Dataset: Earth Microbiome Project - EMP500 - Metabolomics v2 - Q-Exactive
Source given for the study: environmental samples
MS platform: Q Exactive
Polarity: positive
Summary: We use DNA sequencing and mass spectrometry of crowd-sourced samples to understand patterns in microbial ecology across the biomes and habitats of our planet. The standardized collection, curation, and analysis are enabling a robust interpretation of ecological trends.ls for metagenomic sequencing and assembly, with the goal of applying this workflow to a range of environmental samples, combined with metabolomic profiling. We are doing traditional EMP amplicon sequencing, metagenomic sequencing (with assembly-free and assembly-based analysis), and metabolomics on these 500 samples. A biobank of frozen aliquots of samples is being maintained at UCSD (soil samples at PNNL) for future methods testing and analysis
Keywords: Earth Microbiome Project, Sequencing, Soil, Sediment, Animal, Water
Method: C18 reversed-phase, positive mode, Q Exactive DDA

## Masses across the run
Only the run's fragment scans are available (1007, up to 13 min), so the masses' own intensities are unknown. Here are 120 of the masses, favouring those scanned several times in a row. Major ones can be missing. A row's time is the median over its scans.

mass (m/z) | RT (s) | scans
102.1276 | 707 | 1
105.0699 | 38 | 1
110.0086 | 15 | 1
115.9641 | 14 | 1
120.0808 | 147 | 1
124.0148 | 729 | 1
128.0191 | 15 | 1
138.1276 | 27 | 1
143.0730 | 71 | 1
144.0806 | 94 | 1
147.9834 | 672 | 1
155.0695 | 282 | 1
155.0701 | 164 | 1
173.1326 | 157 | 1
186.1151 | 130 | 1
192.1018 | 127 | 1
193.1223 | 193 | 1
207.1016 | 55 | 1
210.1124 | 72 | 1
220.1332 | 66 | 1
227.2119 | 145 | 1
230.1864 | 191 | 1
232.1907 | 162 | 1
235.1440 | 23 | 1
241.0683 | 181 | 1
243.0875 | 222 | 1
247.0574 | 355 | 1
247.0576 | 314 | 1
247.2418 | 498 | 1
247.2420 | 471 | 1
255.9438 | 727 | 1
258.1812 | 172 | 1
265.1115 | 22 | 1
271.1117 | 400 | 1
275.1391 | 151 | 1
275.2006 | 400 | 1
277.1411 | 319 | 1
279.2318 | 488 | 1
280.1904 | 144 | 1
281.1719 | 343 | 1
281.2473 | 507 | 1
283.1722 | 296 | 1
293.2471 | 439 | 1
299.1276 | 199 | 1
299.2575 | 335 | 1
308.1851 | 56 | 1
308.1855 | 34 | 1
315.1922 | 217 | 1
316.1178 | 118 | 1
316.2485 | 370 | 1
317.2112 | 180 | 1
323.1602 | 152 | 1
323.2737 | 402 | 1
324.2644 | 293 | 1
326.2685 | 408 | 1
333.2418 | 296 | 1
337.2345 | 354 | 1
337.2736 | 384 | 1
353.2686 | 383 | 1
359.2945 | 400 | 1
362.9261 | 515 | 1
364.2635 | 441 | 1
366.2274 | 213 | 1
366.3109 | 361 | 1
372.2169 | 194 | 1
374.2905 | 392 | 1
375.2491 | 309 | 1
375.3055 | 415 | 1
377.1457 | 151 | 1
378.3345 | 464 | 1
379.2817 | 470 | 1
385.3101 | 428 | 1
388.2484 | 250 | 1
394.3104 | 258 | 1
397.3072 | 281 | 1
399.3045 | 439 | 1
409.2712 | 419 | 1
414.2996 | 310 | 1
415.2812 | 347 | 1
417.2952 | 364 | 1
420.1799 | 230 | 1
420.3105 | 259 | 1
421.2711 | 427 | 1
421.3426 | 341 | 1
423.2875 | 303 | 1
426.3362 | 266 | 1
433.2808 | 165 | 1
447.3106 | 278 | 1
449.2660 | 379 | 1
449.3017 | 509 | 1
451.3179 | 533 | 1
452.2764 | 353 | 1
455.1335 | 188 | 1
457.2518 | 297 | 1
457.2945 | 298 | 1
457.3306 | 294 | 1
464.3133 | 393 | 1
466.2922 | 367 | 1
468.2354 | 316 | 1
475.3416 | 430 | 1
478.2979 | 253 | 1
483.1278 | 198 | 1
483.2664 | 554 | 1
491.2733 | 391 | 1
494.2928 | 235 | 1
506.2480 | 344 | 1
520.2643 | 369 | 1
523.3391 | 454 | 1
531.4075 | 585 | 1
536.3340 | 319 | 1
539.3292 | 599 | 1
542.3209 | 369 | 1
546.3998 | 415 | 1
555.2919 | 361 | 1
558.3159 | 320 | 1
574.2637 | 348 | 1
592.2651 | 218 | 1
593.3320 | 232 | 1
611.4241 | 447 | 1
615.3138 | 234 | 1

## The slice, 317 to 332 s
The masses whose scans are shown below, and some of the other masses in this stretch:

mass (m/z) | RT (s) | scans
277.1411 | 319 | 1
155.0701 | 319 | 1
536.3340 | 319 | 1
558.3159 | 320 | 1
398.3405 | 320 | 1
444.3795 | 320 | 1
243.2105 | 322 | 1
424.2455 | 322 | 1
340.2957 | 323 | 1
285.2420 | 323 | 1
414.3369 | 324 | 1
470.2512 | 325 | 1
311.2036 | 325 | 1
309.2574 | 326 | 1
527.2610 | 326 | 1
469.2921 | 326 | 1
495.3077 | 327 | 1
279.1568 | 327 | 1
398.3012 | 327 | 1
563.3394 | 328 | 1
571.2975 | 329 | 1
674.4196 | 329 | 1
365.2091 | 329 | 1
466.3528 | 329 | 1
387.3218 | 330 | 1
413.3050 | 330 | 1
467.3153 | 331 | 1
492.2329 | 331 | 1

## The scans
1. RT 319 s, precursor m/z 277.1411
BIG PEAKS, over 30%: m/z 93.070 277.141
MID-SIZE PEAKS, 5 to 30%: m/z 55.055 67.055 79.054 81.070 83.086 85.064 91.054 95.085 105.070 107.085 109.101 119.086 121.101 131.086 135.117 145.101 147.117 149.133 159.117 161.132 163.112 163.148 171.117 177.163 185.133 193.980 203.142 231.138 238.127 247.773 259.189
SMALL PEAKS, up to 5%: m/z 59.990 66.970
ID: C14H22NaO4+; most likely C14H22O4 as [M+Na]+. No structure assigned. Confidence 0.86.
Peaks:
  55.055 C4H7+
  67.055 C5H7+
  79.054 C6H7+
  81.070 C6H9+
  83.086 C6H11+
  85.064 C5H9O+
  91.054 C7H7+
  93.070 C7H9+
  95.085 C7H11+
  105.070 C8H9+
  107.085 C8H11+
  109.101 C8H13+
  119.086 C9H11+
  121.101 C9H13+
  131.086 C10H11+
  135.117 C10H15+
  145.101 C11H13+
  147.117 C11H15+
  149.133 C11H17+
  159.117 C12H15+
  161.132 C12H17+
  163.112 C11H15O+
  163.148 C12H19+
  171.117 C13H15+
  185.133 C14H17+
  203.142 C12H20NaO+ loss of C2H2O3
  277.141 C14H22NaO4+ precursor

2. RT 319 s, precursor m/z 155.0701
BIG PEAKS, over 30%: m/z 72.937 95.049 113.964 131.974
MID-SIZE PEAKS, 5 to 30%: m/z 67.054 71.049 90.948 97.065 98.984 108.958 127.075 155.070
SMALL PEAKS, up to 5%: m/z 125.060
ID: Composition C8H11O3+; not identified further. Some main peaks are unassigned, so the spectrum may be mixed.

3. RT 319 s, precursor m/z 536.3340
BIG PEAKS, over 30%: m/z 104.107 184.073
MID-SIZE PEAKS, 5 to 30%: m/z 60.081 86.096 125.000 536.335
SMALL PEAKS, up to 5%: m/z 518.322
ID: A weak lead: LPC 18:2;O, C26H50NO8P, [M+H]+. Confidence 0.95.
Peaks:
  60.081 C3H10N+
  86.096 C5H12N+
  104.107 C5H14NO+
  125.000 C2H6O4P+
  184.073 C5H15NO4P+
  518.322 C26H49NO7P+ loss of H2O
  536.335 C26H51NO8P+ precursor

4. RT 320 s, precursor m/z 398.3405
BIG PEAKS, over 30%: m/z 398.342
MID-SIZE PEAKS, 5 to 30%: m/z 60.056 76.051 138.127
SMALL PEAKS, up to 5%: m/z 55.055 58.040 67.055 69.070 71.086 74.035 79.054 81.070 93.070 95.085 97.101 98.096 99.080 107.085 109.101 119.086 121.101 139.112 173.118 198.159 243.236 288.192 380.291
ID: Small ions: 139.112 C9H15O+, 138.127 C9H16N+, 121.101 C9H13+, 109.101 C8H13+, 107.085 C8H11+, 99.080 C6H11O+, 98.096 C6H12N+, 97.101 C7H13+, 95.085 C7H11+, 93.070 C7H9+, 81.070 C6H9+, 79.054 C6H7+, 71.086 C5H11+, 69.070 C5H9+, 67.055 C5H7+, 55.055 C4H7+.

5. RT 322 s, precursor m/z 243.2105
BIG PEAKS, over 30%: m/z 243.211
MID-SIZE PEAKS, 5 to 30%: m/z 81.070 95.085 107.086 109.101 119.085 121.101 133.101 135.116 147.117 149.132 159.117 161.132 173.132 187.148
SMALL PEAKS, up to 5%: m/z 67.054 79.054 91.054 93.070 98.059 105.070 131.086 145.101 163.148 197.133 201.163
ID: Composition C18H27+; not identified further. Confidence 1.00.
Peaks:
  67.054 C5H7+
  79.054 C6H7+
  81.070 C6H9+
  91.054 C7H7+
  93.070 C7H9+
  95.085 C7H11+
  105.070 C8H9+
  107.086 C8H11+
  109.101 C8H13+
  119.085 C9H11+
  121.101 C9H13+
  131.086 C10H11+
  133.101 C10H13+
  135.116 C10H15+
  145.101 C11H13+ loss of C7H14
  147.117 C11H15+ loss of C7H12
  149.132 C11H17+ loss of C7H10
  159.117 C12H15+ loss of C6H12
  161.132 C12H17+ loss of C6H10
  163.148 C12H19+ loss of C6H8
  173.132 C13H17+ loss of C5H10
  187.148 C14H19+ loss of C4H8
  243.211 C18H27+ precursor

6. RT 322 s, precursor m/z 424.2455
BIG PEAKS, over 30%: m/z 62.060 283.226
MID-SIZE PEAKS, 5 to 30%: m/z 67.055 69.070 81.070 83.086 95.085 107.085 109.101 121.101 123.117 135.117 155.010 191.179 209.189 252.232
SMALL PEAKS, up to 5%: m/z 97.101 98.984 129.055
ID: LPE 14:1, C19H38NO7P, [M+H]+; lysophosphatidylethanolamine by its class-specific fragments. Double-bond position and branching are not determined.
Peaks:
  62.060 C2H8NO+
  67.055 C5H7+
  69.070 C5H9+
  81.070 C6H9+
  83.086 C6H11+
  95.085 C7H11+
  97.101 C7H13+
  98.984 H4O4P+
  107.085 C8H11+
  109.101 C8H13+
  121.101 C9H13+
  123.117 C9H15+
  129.055 C6H9O3+
  135.117 C10H15+
  155.010 C3H8O5P+
  191.179 C14H23+
  209.189 C14H25O+
  252.232 C16H30NO+
  283.226 C17H31O3+

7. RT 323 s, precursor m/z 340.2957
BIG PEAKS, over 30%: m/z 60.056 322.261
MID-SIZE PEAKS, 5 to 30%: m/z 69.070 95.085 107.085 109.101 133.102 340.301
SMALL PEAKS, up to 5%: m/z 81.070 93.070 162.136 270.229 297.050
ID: Best ion formula, uncertain: C19H38N3O2+. Confidence 0.56.
Peaks:
  69.070 C5H9+
  81.070 C6H9+
  93.070 C7H9+
  95.085 C7H11+
  107.085 C8H11+
  109.101 C8H13+
  133.102 C10H13+
  322.261 C19H34N2O2+•

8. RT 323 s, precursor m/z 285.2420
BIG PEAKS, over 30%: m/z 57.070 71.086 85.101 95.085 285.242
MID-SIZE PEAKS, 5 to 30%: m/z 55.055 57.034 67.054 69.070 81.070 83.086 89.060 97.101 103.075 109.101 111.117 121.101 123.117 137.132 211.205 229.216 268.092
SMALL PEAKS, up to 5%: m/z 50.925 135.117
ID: Composition C17H33O3+; not identified further. Confidence 1.00. Likely class: Glycerolipids.
Peaks:
  55.055 C4H7+
  57.034 C3H5O+
  57.070 C4H9+
  67.054 C5H7+
  69.070 C5H9+
  71.086 C5H11+
  81.070 C6H9+
  83.086 C6H11+
  85.101 C6H13+
  95.085 C7H11+
  97.101 C7H13+
  103.075 C5H11O2+
  109.101 C8H13+
  111.117 C8H15+
  121.101 C9H13+
  123.117 C9H15+
  135.117 C10H15+
  137.132 C10H17+
  211.205 C14H27O+ loss of C3H6O2
  229.216 C14H29O2+ loss of C3H4O
  285.242 C17H33O3+ precursor

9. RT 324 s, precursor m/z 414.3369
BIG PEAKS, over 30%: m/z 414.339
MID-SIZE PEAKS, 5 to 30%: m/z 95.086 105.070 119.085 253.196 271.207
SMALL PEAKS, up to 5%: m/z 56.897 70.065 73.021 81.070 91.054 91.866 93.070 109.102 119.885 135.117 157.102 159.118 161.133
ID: C27H44NO2+; most likely C27H43NO2 as [M+H]+. No structure assigned. Confidence 0.82. Likely class: Steroids and steroid derivatives.
Candidates for C27H43NO2 [M+H]+, with the chance of each:
  23% Solasodine, CC1CCC2(NC1)OC1CC3C4CC=C5CC(O)CCC5(C)C4CCC3(C)C1C2C
  10% CC1CCC2(NC1)OC1CC3C4CC=C5CC(O)CCC5(C)C4CCC3C1(C)C2C
  5% CC1CCC2(NC1)OC1CC3C4CCC5CC(O)=CCC5(C)C4CCC3(C)C1C2C
  4% CC1CCNC2(C1)OC1CC3C4CC=C5CC(O)CCC5(C)C4CCC3(C)C1C2C
  58% something else
Peaks:
  70.065 C4H8N+
  81.070 C6H9+
  91.054 C7H7+
  93.070 C7H9+
  95.086 C7H11+
  105.070 C8H9+
  109.102 C8H13+
  119.085 C9H11+
  135.117 C10H15+
  157.102 C12H13+
  161.133 C12H17+
  253.196 C19H25+
  414.339 C27H44NO2+ precursor

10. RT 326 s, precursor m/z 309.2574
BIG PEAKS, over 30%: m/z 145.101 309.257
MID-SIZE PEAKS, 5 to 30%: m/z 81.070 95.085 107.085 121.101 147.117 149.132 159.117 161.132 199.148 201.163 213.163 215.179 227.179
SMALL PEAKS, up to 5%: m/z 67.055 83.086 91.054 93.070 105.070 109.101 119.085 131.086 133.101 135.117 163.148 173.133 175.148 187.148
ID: Best ion formula, uncertain: C23H33+. This spectrum alone may not be enough to confirm it. Confidence 0.66.
Peaks:
  67.055 C5H7+
  81.070 C6H9+
  83.086 C6H11+
  91.054 C7H7+
  93.070 C7H9+
  95.085 C7H11+
  105.070 C8H9+
  107.085 C8H11+
  109.101 C8H13+
  119.085 C9H11+
  121.101 C9H13+
  131.086 C10H11+
  133.101 C10H13+
  135.117 C10H15+
  145.101 C11H13+
  147.117 C11H15+
  149.132 C11H17+
  159.117 C12H15+
  161.132 C12H17+
  163.148 C12H19+
  173.133 C13H17+
  175.148 C13H19+
  187.148 C14H19+
  199.148 C15H19+
  201.163 C15H21+
  213.163 C16H21+ loss of C7H12
  215.179 C16H23+ loss of C7H10
  227.179 C17H23+ loss of C6H10
  309.257 C23H33+ precursor

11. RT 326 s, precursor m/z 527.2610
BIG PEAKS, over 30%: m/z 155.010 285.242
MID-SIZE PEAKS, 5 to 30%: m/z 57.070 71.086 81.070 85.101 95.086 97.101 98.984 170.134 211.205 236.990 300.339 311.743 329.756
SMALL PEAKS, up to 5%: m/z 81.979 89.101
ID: Candidate ion formulas, none certain: C23H44O11P+ 0.56; C28H40NaO8+ 0.44. If right, neutral C23H43O11P, [M+H]+. If C23H44O11P+: fragment formulas: 285.242 C17H33O3+, 211.205 C14H27O+, 155.010 C3H8O5P+, 98.984 H4O4P+, 97.101 C7H13+, 95.086 C7H11+, 85.101 C6H13+, 81.070 C6H9+, 71.086 C5H11+, 57.070 C4H9+.

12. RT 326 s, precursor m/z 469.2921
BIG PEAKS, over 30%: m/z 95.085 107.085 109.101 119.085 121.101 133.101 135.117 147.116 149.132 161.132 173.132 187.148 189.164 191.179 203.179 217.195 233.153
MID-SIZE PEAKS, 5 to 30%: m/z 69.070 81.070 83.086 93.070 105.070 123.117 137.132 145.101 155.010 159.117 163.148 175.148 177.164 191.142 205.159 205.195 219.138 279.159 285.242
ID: Small ions: 173.132 C13H17+, 163.148 C12H19+, 161.132 C12H17+, 159.117 C12H15+, 149.132 C11H17+, 147.116 C11H15+, 145.101 C11H13+, 137.132 C10H17+, 135.117 C10H15+, 133.101 C10H13+, 123.117 C9H15+, 121.101 C9H13+, 119.085 C9H11+, 109.101 C8H13+, 107.085 C8H11+, 105.070 C8H9+, 95.085 C7H11+, 93.070 C7H9+, 83.086 C6H11+, 81.070 C6H9+, 69.070 C5H9+.

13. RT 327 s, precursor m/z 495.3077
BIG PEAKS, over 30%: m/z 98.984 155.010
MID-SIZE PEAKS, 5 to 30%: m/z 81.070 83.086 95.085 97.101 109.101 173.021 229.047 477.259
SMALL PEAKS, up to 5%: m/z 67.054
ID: C24H48O8P+; most likely C24H47O8P as [M+H]+. No structure assigned. Confidence 0.99. Likely class: Glycerophospholipids.
Peaks:
  67.054 C5H7+
  81.070 C6H9+
  83.086 C6H11+
  95.085 C7H11+
  97.101 C7H13+
  98.984 H4O4P+
  109.101 C8H13+
  155.010 C3H8O5P+
  173.021 C3H10O6P+
  229.047 C6H14O7P+

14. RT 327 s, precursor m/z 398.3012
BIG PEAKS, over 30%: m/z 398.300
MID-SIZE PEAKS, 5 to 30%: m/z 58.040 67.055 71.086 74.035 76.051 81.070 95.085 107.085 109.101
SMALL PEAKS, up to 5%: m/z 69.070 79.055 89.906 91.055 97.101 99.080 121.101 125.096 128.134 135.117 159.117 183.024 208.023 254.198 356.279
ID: Best ion formula, uncertain: C21H40N3O4+. Confidence 0.73.
Peaks:
  67.055 C5H7+
  69.070 C5H9+
  71.086 C5H11+
  79.055 C6H7+
  81.070 C6H9+
  91.055 C7H7+
  95.085 C7H11+
  97.101 C7H13+
  99.080 C6H11O+
  107.085 C8H11+
  109.101 C8H13+
  121.101 C9H13+
  125.096 C8H13O+
  135.117 C10H15+
  159.117 C12H15+
  356.279 C20H38NO4+ loss of CH2N2
  398.300 C21H40N3O4+ precursor

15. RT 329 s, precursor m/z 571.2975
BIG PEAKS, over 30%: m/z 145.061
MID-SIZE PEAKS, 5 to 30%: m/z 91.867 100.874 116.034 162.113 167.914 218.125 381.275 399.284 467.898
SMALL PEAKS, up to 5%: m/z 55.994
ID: Best ion formula, uncertain: C24H48N2O11P+. Confidence 0.66. Likely class: Carboxylic acids and derivatives.
Peaks:
  116.034 C4H6NO3+
  145.061 C5H9N2O3+
  162.113 C7H16NO3+
  381.275 C21H37N2O4+
  399.284 C21H39N2O5+

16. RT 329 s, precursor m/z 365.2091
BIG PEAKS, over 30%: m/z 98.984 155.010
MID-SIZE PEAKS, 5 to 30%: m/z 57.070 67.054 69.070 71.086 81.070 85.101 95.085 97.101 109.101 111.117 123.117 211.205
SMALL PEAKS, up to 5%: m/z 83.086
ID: Best ion formula, uncertain: C17H34O6P+. Confidence 0.61.
Peaks:
  57.070 C4H9+
  67.054 C5H7+
  69.070 C5H9+
  71.086 C5H11+
  81.070 C6H9+
  83.086 C6H11+
  85.101 C6H13+
  95.085 C7H11+
  97.101 C7H13+
  98.984 H4O4P+
  109.101 C8H13+
  111.117 C8H15+
  123.117 C9H15+
  155.010 C3H8O5P+
  211.205 C14H27O+

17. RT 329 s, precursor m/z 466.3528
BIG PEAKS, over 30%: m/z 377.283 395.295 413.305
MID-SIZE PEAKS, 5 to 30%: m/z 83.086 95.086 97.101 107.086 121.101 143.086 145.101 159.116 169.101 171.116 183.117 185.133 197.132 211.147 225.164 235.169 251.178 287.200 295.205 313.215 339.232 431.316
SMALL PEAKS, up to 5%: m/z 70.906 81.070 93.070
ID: Level 3: related to the [M+NH4]+ ion of trihydroxycholestanoic acid, CC(CCCC(C)C1CCC2C3C(O)CC4CC(O)CCC4(C)C3CC(O)C12C)C(=O)O, with -H2 (-2.0157 Da). Ion C27H48NO5+, neutral C27H44O5. The link is tentative.
Peaks:
  81.070 C6H9+
  93.070 C7H9+
  95.086 C7H11+
  97.101 C7H13+
  107.086 C8H11+
  121.101 C9H13+
  143.086 C11H11+
  145.101 C11H13+
  159.116 C12H15+
  169.101 C13H13+
  171.116 C13H15+
  183.117 C14H15+
  185.133 C14H17+
  197.132 C15H17+
  211.147 C16H19+
  225.164 C17H21+
  235.169 C15H23O2+
  377.283 C27H37O+
  395.295 C27H39O2+
  413.305 C27H41O3+ loss of 2 H2O + NH3
  431.316 C27H43O4+ loss of H2O + NH3

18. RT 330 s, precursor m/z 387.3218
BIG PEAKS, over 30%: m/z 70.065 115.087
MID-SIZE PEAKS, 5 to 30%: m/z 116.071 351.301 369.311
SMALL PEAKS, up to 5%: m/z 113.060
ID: Level 3: C21H42N2O4 | [M+H]+ | 3-hydroxyhexadecanoyl ornithine or isomer | C(CCCCCCCCC)CCCC(O)CC(=O)NC(CCCN)C(=O)O The spectrum does not separate it from (3-hydroxypentadecanoyl)lysine.
Peaks:
  70.065 C4H8N+
  115.087 C5H11N2O+
  116.071 C5H10NO2+
  351.301 C21H39N2O2+ loss of 2 H2O
  369.311 C21H41N2O3+ loss of H2O

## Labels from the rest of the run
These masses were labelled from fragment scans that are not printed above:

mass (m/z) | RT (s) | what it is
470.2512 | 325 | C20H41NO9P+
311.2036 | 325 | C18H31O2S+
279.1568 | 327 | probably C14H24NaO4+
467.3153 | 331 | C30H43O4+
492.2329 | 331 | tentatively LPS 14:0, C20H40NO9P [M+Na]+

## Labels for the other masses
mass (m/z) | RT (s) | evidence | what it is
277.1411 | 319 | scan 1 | probably C14H22O4 [M+Na]+
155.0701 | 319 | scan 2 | probably C8H11O3+ (the spectrum may be mixed)
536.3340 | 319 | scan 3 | tentatively LPC 18:2;O, C26H50NO8P [M+H]+
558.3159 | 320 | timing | probably [M+Na]+ of the molecule that gives 536.3340 (tentatively LPC 18:2;O)
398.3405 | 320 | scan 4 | no label
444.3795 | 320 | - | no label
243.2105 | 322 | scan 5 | C18H27+
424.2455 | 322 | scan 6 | LPE 14:1, C19H38NO7P [M+H]+
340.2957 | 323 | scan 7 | tentatively C19H38N3O2+
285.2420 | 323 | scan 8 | C17H33O3+
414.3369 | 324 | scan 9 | probably C27H43NO2 [M+H]+
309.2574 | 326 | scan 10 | tentatively C23H33+
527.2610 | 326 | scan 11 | no label
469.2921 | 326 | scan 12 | no label
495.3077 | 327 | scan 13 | probably C24H47O8P [M+H]+
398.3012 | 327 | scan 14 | tentatively C21H40N3O4+
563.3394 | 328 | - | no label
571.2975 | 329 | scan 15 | tentatively C24H48N2O11P+
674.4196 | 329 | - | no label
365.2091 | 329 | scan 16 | tentatively C17H34O6P+
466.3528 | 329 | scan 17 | probably C27H44O5 [M+NH4]+
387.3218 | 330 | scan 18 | tentatively 3-hydroxyhexadecanoyl ornithine or an isomer, C21H42N2O4 [M+H]+
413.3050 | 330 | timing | probably [M+H-2H2O]+ of the molecule that gives 466.3528 (C27H44O5)

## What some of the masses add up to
- At 319 s, 2 masses probably come from one molecule, tentatively LPC 18:2;O (C26H50NO8P): 536.3340 [M+H]+ and 558.3159 [M+Na]+.
- At 329 s, 2 masses probably come from one molecule, C27H44O5: 466.3528 [M+NH4]+ and 413.3050 [M+H-2H2O]+.